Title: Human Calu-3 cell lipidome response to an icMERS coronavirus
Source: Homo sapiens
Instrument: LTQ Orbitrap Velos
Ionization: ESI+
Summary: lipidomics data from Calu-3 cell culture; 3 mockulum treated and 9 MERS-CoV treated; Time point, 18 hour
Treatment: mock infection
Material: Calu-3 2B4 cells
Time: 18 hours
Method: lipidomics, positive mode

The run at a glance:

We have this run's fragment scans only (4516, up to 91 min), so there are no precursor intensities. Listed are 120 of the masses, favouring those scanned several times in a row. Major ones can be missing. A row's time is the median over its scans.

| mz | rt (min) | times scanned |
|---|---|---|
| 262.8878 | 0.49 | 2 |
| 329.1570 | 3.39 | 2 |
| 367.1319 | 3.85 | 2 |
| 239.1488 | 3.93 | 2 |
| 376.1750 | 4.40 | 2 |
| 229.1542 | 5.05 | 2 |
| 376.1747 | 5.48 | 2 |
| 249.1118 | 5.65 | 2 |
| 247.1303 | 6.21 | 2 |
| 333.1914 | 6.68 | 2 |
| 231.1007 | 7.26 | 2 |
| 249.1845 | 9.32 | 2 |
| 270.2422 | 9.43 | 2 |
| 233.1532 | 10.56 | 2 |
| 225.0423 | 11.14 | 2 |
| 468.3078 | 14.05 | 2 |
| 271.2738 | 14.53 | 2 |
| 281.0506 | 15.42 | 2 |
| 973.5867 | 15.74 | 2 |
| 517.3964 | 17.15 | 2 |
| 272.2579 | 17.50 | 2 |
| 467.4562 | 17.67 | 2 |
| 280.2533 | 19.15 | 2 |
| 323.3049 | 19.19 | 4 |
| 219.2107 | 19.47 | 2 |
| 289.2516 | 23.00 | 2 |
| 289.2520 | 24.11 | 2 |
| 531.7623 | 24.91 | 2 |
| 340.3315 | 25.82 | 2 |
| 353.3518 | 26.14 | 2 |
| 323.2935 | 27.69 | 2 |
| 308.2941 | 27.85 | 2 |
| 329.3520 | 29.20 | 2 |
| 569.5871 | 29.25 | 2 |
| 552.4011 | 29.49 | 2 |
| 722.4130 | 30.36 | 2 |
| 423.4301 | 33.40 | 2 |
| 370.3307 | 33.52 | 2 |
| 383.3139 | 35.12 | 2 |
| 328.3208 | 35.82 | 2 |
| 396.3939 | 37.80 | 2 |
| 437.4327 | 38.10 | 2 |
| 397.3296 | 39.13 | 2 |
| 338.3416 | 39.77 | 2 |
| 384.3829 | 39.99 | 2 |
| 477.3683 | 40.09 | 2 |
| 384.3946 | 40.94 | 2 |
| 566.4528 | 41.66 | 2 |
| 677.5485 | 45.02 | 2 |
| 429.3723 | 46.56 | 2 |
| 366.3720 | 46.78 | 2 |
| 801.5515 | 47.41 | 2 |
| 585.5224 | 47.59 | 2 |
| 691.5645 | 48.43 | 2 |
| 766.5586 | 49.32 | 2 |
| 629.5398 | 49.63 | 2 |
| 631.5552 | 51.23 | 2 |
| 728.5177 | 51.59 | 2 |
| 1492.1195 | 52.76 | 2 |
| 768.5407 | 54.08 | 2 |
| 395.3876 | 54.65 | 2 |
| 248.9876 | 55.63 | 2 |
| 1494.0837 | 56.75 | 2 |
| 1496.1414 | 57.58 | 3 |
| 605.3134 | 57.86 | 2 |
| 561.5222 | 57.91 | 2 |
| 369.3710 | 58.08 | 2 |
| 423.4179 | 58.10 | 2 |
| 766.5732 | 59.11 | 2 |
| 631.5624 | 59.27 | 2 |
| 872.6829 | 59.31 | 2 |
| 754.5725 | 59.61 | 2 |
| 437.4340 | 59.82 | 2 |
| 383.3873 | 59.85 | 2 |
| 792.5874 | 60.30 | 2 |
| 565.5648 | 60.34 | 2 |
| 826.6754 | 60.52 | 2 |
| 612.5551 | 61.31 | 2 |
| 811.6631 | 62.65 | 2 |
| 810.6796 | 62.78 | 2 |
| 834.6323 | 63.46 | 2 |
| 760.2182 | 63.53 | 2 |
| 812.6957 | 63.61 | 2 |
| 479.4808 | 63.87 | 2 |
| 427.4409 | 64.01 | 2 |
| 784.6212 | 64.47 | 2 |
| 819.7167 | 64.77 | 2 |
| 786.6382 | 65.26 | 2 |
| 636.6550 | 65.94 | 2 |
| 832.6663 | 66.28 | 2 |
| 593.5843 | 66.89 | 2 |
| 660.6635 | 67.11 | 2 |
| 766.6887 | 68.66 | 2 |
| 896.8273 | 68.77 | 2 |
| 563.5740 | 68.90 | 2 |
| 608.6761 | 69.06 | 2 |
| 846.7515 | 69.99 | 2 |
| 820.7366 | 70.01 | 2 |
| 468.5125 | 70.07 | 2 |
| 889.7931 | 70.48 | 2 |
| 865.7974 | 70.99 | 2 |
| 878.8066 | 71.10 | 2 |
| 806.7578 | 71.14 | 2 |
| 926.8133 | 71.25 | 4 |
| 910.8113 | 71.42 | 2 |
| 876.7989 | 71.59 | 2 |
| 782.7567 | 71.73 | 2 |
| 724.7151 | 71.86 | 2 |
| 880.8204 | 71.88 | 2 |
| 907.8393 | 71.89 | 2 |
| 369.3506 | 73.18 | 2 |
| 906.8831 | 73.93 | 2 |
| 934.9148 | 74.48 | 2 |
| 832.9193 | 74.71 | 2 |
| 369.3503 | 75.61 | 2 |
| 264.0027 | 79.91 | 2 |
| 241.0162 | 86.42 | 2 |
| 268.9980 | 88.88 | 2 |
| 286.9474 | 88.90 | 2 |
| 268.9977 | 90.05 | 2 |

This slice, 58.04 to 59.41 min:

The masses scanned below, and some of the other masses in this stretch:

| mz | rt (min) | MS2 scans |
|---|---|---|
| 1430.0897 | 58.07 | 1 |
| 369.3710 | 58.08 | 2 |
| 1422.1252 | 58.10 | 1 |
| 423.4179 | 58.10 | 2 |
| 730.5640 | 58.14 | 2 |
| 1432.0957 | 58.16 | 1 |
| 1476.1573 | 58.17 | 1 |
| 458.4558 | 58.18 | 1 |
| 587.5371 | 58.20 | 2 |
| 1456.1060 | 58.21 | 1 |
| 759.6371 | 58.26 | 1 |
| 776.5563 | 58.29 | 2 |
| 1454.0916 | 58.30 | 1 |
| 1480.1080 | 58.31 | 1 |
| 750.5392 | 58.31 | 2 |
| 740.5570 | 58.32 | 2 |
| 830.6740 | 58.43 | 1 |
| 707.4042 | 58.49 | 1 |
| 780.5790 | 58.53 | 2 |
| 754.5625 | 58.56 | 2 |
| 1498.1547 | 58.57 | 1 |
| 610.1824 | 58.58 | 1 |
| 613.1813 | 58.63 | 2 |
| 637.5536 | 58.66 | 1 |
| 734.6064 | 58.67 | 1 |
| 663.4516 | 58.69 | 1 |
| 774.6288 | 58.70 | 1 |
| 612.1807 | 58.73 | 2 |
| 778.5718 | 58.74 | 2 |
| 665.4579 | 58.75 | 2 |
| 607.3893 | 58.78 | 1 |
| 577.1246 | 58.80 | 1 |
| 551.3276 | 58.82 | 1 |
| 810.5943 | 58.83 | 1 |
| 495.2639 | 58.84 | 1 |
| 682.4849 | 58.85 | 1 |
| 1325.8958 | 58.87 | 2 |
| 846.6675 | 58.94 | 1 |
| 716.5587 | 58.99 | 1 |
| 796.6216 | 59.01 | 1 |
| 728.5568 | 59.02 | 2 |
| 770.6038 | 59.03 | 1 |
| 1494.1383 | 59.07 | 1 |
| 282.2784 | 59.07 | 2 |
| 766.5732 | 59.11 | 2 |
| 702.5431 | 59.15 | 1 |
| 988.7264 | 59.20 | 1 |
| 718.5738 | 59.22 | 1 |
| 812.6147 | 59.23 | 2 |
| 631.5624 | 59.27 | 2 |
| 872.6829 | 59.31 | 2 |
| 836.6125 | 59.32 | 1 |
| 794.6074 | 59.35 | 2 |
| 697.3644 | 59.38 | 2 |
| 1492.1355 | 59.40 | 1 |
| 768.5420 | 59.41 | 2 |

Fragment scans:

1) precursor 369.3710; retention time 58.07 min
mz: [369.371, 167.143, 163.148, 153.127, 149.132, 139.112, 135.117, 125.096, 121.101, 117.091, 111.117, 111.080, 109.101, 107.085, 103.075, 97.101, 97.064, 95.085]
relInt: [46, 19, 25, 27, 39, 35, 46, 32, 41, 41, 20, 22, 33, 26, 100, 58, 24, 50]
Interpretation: Best ion formula, uncertain: C24H49O2+.
Peaks:
369.371 = C24H49O2+ (precursor)
167.143 = C11H19O+
163.148 = C12H19+
153.127 = C10H17O+
149.132 = C11H17+
139.112 = C9H15O+
135.117 = C10H15+
125.096 = C8H13O+
121.101 = C9H13+
117.091 = C6H13O2+
111.117 = C8H15+
111.080 = C7H11O+
109.101 = C8H13+
107.085 = C8H11+
103.075 = C5H11O2+
97.101 = C7H13+
97.064 = C6H9O+
95.085 = C7H11+

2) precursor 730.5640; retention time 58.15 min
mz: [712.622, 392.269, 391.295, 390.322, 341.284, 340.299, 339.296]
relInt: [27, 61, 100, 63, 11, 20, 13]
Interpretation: Best ion formula, uncertain: C41H79NO7P+. What was isolated is the M+2 isotope of that ion.

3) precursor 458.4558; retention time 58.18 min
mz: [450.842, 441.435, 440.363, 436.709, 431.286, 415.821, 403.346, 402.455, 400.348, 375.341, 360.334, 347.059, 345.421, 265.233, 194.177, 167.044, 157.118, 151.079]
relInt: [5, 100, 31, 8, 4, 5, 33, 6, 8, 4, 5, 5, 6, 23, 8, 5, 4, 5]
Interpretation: Best ion formula, uncertain: C28H60NO3+.

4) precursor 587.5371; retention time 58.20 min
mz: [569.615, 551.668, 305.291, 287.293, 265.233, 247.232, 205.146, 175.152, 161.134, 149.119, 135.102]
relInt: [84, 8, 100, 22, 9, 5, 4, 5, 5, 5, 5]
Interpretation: Best ion formula, uncertain: C39H71O3+. A better scan would help confirm this. Some main peaks are unassigned, so the spectrum may be mixed.

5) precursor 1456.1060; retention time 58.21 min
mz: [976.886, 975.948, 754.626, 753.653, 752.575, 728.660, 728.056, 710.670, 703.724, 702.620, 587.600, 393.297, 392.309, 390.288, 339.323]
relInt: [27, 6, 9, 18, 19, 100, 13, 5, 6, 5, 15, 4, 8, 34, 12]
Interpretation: Best ion formula, uncertain: C82H157N2O14P2+. This ion alone may not settle the call. Some main peaks are unassigned, so the spectrum may be mixed.

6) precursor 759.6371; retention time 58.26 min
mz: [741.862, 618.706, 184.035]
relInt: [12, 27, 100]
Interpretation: Best ion formula, uncertain: C43H88N2O6P+. A better scan would help confirm this. Some main peaks are unassigned, so the spectrum may be mixed.

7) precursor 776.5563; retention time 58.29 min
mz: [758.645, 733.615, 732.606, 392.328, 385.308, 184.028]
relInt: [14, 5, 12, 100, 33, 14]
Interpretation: The ion is C45H79NO7P+. Class: Glycerophospholipids. A better scan would help confirm this.
Peaks:
392.328 = C21H47NO3P+
184.028 = C8H9O3P+•

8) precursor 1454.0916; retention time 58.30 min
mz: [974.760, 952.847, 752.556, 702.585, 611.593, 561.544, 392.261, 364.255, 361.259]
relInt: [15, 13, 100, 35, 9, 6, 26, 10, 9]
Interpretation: Best ion formula, uncertain: C80H156N2NaO14P2+. This ion alone may not settle the call. Some main peaks are unassigned, so the spectrum may be mixed.

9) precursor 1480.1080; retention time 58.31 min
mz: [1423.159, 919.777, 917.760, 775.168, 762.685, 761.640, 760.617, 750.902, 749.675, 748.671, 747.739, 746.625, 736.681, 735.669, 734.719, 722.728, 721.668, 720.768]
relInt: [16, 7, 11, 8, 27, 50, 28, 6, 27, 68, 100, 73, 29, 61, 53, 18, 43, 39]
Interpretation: The ion is C84H157N2O14P2+. This ion alone may not settle the call. Some main peaks are unassigned, so the spectrum may be mixed.

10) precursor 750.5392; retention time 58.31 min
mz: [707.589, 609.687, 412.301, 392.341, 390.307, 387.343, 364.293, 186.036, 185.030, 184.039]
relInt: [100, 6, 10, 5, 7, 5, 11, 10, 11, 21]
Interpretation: Best ion formula, uncertain: C41H78NNaO7P+. A better scan would help confirm this. Some main peaks are unassigned, so the spectrum may be mixed.

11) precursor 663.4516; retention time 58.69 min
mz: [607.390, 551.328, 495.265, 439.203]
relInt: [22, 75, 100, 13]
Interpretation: Likely Tris(2,4-di-tert-butylphenyl)phosphate, CC(C)(C)c1ccc(OP(=O)(Oc2ccc(C(C)(C)C)cc2C(C)(C)C)Oc2ccc(C(C)(C)C)cc2C(C)(C)C)c(C(C)(C)C)c1 or a close isomer (C42H63O4P, [M+H]+).
Peaks:
607.390 = C38H56O4P+
551.328 = C34H48O4P+
495.265 = C30H40O4P+
439.203 = C26H32O4P+
Ranked candidates for C42H63O4P [M+H]+:
Tris(2,4-di-tert-butylphenyl)phosphate, CC(C)(C)c1ccc(OP(=O)(Oc2ccc(C(C)(C)C)cc2C(C)(C)C)Oc2ccc(C(C)(C)C)cc2C(C)(C)C)c(C(C)(C)C)c1, p=0.40
tris(3,5-ditert-butylphenyl) phosphate, CC(C)(C)c1cc(OP(=O)(Oc2cc(C(C)(C)C)cc(C(C)(C)C)c2)Oc2cc(C(C)(C)C)cc(C(C)(C)C)c2)cc(C(C)(C)C)c1, p=0.04
none of these, p=0.56

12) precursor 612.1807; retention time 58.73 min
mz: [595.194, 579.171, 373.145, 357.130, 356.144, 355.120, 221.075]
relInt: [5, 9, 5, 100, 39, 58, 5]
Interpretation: Reads as siloxane background ion. A better scan would help confirm this.

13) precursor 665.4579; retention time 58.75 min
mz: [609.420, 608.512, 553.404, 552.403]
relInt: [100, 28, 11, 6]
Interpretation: [M+H]+ of C42H63O4P; best candidate, uncertain: Tris(2,4-di-tert-butylphenyl)phosphate, CC(C)(C)c1ccc(OP(=O)(Oc2ccc(C(C)(C)C)cc2C(C)(C)C)Oc2ccc(C(C)(C)C)cc2C(C)(C)C)c(C(C)(C)C)c1. What was isolated is the M+2 isotope of that ion.

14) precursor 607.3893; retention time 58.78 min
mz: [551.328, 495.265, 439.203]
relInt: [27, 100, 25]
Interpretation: Likely formula C38H55O4P ([M+H]+, ion C38H56O4P+). Class: Organic phosphoric acids and derivatives.
Peaks:
551.328 = C34H48O4P+
495.265 = C30H40O4P+
439.203 = C26H32O4P+
Ranked candidates for C38H55O4P [M+H]+:
CC(C)(C)c1ccc(OP(=O)(Oc2ccc(C(C)(C)C)cc2C(C)(C)C)Oc2ccc(C(C)(C)C)cc2C(C)(C)C)cc1 (in silico), p=0.16
(2-tert-butylphenyl) bis(2,4-ditert-butylphenyl) phosphate, CC(C)(C)c1ccc(OP(=O)(Oc2ccccc2C(C)(C)C)Oc2ccc(C(C)(C)C)cc2C(C)(C)C)c(C(C)(C)C)c1, p=0.04
none of these, p=0.80

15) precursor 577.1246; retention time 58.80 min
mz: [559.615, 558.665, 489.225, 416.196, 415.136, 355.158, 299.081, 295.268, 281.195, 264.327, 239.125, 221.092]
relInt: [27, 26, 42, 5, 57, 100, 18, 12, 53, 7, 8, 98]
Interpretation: Reads as siloxane background ion. A better scan would help confirm this.

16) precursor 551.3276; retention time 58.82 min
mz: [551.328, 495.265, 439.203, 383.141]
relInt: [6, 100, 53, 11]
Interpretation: [M+H]+ of C34H47O4P; best candidate, uncertain: bis(2,4-ditert-butylphenyl) phenyl phosphate, CC(C)(C)c1ccc(OP(=O)(Oc2ccccc2)Oc2ccc(C(C)(C)C)cc2C(C)(C)C)c(C(C)(C)C)c1.
Peaks:
551.328 = C34H48O4P+ (precursor)
495.265 = C30H40O4P+
439.203 = C26H32O4P+
383.141 = C22H24O4P+
Ranked candidates for C34H47O4P [M+H]+:
bis(2,4-ditert-butylphenyl) phenyl phosphate, CC(C)(C)c1ccc(OP(=O)(Oc2ccccc2)Oc2ccc(C(C)(C)C)cc2C(C)(C)C)c(C(C)(C)C)c1, p=0.54
none of these, p=0.46

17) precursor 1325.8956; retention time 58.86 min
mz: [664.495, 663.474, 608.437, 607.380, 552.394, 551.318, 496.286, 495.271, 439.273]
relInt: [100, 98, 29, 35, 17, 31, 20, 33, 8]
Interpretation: The ion is C84H127O8P2+. This ion alone may not settle the call. Some main peaks are unassigned, so the spectrum may be mixed.

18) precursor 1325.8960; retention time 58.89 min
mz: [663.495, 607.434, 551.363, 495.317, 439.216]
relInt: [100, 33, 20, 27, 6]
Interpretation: Best ion formula, uncertain: C84H127O8P2+. This ion alone may not settle the call. Some main peaks are unassigned, so the spectrum may be mixed.

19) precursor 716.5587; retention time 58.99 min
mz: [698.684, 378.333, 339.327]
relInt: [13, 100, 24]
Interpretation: Best ion formula, uncertain: C40H79NO7P+. A better scan would help confirm this. Some main peaks are unassigned, so the spectrum may be mixed.

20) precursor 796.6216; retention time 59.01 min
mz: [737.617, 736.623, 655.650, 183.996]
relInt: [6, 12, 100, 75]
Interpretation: Best ion formula, uncertain: C46H87NO7P+. A better scan would help confirm this.

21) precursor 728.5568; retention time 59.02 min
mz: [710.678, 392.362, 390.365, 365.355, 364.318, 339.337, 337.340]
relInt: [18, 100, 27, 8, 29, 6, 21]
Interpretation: Best ion formula, uncertain: C41H79NO7P+. A better scan would help confirm this.

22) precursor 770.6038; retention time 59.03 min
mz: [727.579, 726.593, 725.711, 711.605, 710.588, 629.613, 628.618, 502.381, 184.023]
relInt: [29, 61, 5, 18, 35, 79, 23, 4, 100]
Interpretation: Best ion formula, uncertain: C44H85NO7P+.

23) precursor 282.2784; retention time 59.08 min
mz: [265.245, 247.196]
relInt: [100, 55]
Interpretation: The ion is C18H36NO+. A better scan would help confirm this. Some main peaks are unassigned, so the spectrum may be mixed.

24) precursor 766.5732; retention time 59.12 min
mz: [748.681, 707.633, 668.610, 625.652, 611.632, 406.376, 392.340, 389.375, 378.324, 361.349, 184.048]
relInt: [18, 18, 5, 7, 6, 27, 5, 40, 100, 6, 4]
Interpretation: Best ion formula, uncertain: C44H81NO7P+. A better scan would help confirm this.

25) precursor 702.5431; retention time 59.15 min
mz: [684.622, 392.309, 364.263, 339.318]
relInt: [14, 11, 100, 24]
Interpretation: Best ion formula, uncertain: C39H77NO7P+. A better scan would help confirm this.
Peaks:
364.263 = C25H34NO+

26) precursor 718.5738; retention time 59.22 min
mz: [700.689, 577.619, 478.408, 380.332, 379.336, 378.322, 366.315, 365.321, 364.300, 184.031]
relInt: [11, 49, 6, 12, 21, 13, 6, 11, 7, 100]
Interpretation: Tentatively the lipid PC O-32:1 (C40H80NO7P, [M+H]+). A better scan would help confirm this.
Peaks:
380.332 = C27H42N+
379.336 = C28H43+
366.315 = C26H40N+
365.321 = C27H41+
364.300 = C26H38N+

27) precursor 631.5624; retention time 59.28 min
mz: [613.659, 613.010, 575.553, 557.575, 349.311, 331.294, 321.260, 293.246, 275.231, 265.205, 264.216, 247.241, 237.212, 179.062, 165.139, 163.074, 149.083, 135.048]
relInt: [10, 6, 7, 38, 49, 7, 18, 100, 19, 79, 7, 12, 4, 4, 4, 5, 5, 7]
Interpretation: Best ion formula, uncertain: C41H75O4+. A better scan would help confirm this.

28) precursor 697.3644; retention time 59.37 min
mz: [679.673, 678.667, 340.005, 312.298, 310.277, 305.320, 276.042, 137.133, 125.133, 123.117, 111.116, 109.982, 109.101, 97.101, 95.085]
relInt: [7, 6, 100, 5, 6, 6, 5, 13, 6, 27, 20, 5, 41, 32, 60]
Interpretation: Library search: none. No formula scored well. Fragments with one fitting formula: 137.133 C10H17+, 125.133 C9H17+, 123.117 C9H15+, 111.116 C8H15+, 109.101 C8H13+, 97.101 C7H13+, 95.085 C7H11+.

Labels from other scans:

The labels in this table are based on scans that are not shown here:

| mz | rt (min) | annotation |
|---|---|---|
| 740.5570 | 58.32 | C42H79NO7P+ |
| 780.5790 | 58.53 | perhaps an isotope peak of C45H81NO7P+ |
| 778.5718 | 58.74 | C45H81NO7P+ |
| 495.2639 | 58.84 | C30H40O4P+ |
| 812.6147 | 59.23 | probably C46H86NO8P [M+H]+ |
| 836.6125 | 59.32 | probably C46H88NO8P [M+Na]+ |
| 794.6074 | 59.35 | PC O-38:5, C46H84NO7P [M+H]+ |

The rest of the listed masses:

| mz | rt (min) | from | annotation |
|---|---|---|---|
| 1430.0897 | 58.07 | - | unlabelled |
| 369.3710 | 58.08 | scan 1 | tentatively C24H49O2+ |
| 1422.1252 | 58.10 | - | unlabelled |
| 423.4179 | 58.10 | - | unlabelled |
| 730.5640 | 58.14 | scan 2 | perhaps an isotope peak of C41H79NO7P+ |
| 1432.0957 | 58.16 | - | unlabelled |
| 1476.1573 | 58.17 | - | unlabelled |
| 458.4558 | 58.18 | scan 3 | tentatively C28H60NO3+ |
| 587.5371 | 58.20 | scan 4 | tentatively C39H71O3+ (the spectrum may be mixed) |
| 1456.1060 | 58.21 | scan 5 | tentatively C82H157N2O14P2+ (the spectrum may be mixed) |
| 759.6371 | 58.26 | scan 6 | tentatively C43H88N2O6P+ (the spectrum may be mixed) |
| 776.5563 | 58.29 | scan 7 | probably C45H79NO7P+ |
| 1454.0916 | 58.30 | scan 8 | tentatively C80H156N2NaO14P2+ (the spectrum may be mixed) |
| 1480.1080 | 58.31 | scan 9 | probably C84H157N2O14P2+ (the spectrum may be mixed) |
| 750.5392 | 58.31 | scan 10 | tentatively C41H78NNaO7P+ (the spectrum may be mixed) |
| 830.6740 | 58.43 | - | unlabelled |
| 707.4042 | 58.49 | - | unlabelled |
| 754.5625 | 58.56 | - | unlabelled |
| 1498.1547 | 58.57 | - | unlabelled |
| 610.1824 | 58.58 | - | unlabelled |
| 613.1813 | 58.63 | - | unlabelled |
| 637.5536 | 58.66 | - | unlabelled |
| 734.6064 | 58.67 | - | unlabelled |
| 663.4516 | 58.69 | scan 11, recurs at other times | likely Tris(2,4-di-tert-butylphenyl)phosphate or an isomer, C42H63O4P [M+H]+, usually a lab contaminant (perhaps background, or a peak's tail) |
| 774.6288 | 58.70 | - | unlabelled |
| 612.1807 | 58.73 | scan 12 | probably a siloxane background ion |
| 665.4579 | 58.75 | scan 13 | perhaps an isotope peak of C42H64O4P+ |
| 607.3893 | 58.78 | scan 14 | probably C38H55O4P [M+H]+ |
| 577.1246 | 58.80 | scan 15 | probably a siloxane background ion |
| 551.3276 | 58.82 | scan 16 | tentatively bis(2,4-ditert-butylphenyl) phenyl phosphate, C34H47O4P [M+H]+, usually a lab contaminant |
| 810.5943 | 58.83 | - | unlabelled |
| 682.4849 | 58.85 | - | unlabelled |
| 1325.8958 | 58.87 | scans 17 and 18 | probably C84H127O8P2+ (the spectrum may be mixed) |
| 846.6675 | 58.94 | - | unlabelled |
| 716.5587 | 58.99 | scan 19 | tentatively C40H79NO7P+ (the spectrum may be mixed) |
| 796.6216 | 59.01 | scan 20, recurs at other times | tentatively C46H87NO7P+ (perhaps background, or a peak's tail) |
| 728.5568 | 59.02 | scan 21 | tentatively C41H79NO7P+ |
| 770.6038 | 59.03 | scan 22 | tentatively C44H85NO7P+ |
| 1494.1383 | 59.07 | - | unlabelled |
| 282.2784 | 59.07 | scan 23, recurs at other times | probably C18H36NO+ (the spectrum may be mixed) (perhaps background, or a peak's tail) |
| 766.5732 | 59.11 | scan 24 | tentatively C44H81NO7P+ |
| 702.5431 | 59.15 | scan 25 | tentatively C39H77NO7P+ |
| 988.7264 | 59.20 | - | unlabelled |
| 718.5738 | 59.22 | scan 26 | tentatively PC O-32:1, C40H80NO7P [M+H]+ |
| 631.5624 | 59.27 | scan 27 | tentatively C41H75O4+ |
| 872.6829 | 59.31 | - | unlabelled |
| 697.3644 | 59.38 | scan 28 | unlabelled |
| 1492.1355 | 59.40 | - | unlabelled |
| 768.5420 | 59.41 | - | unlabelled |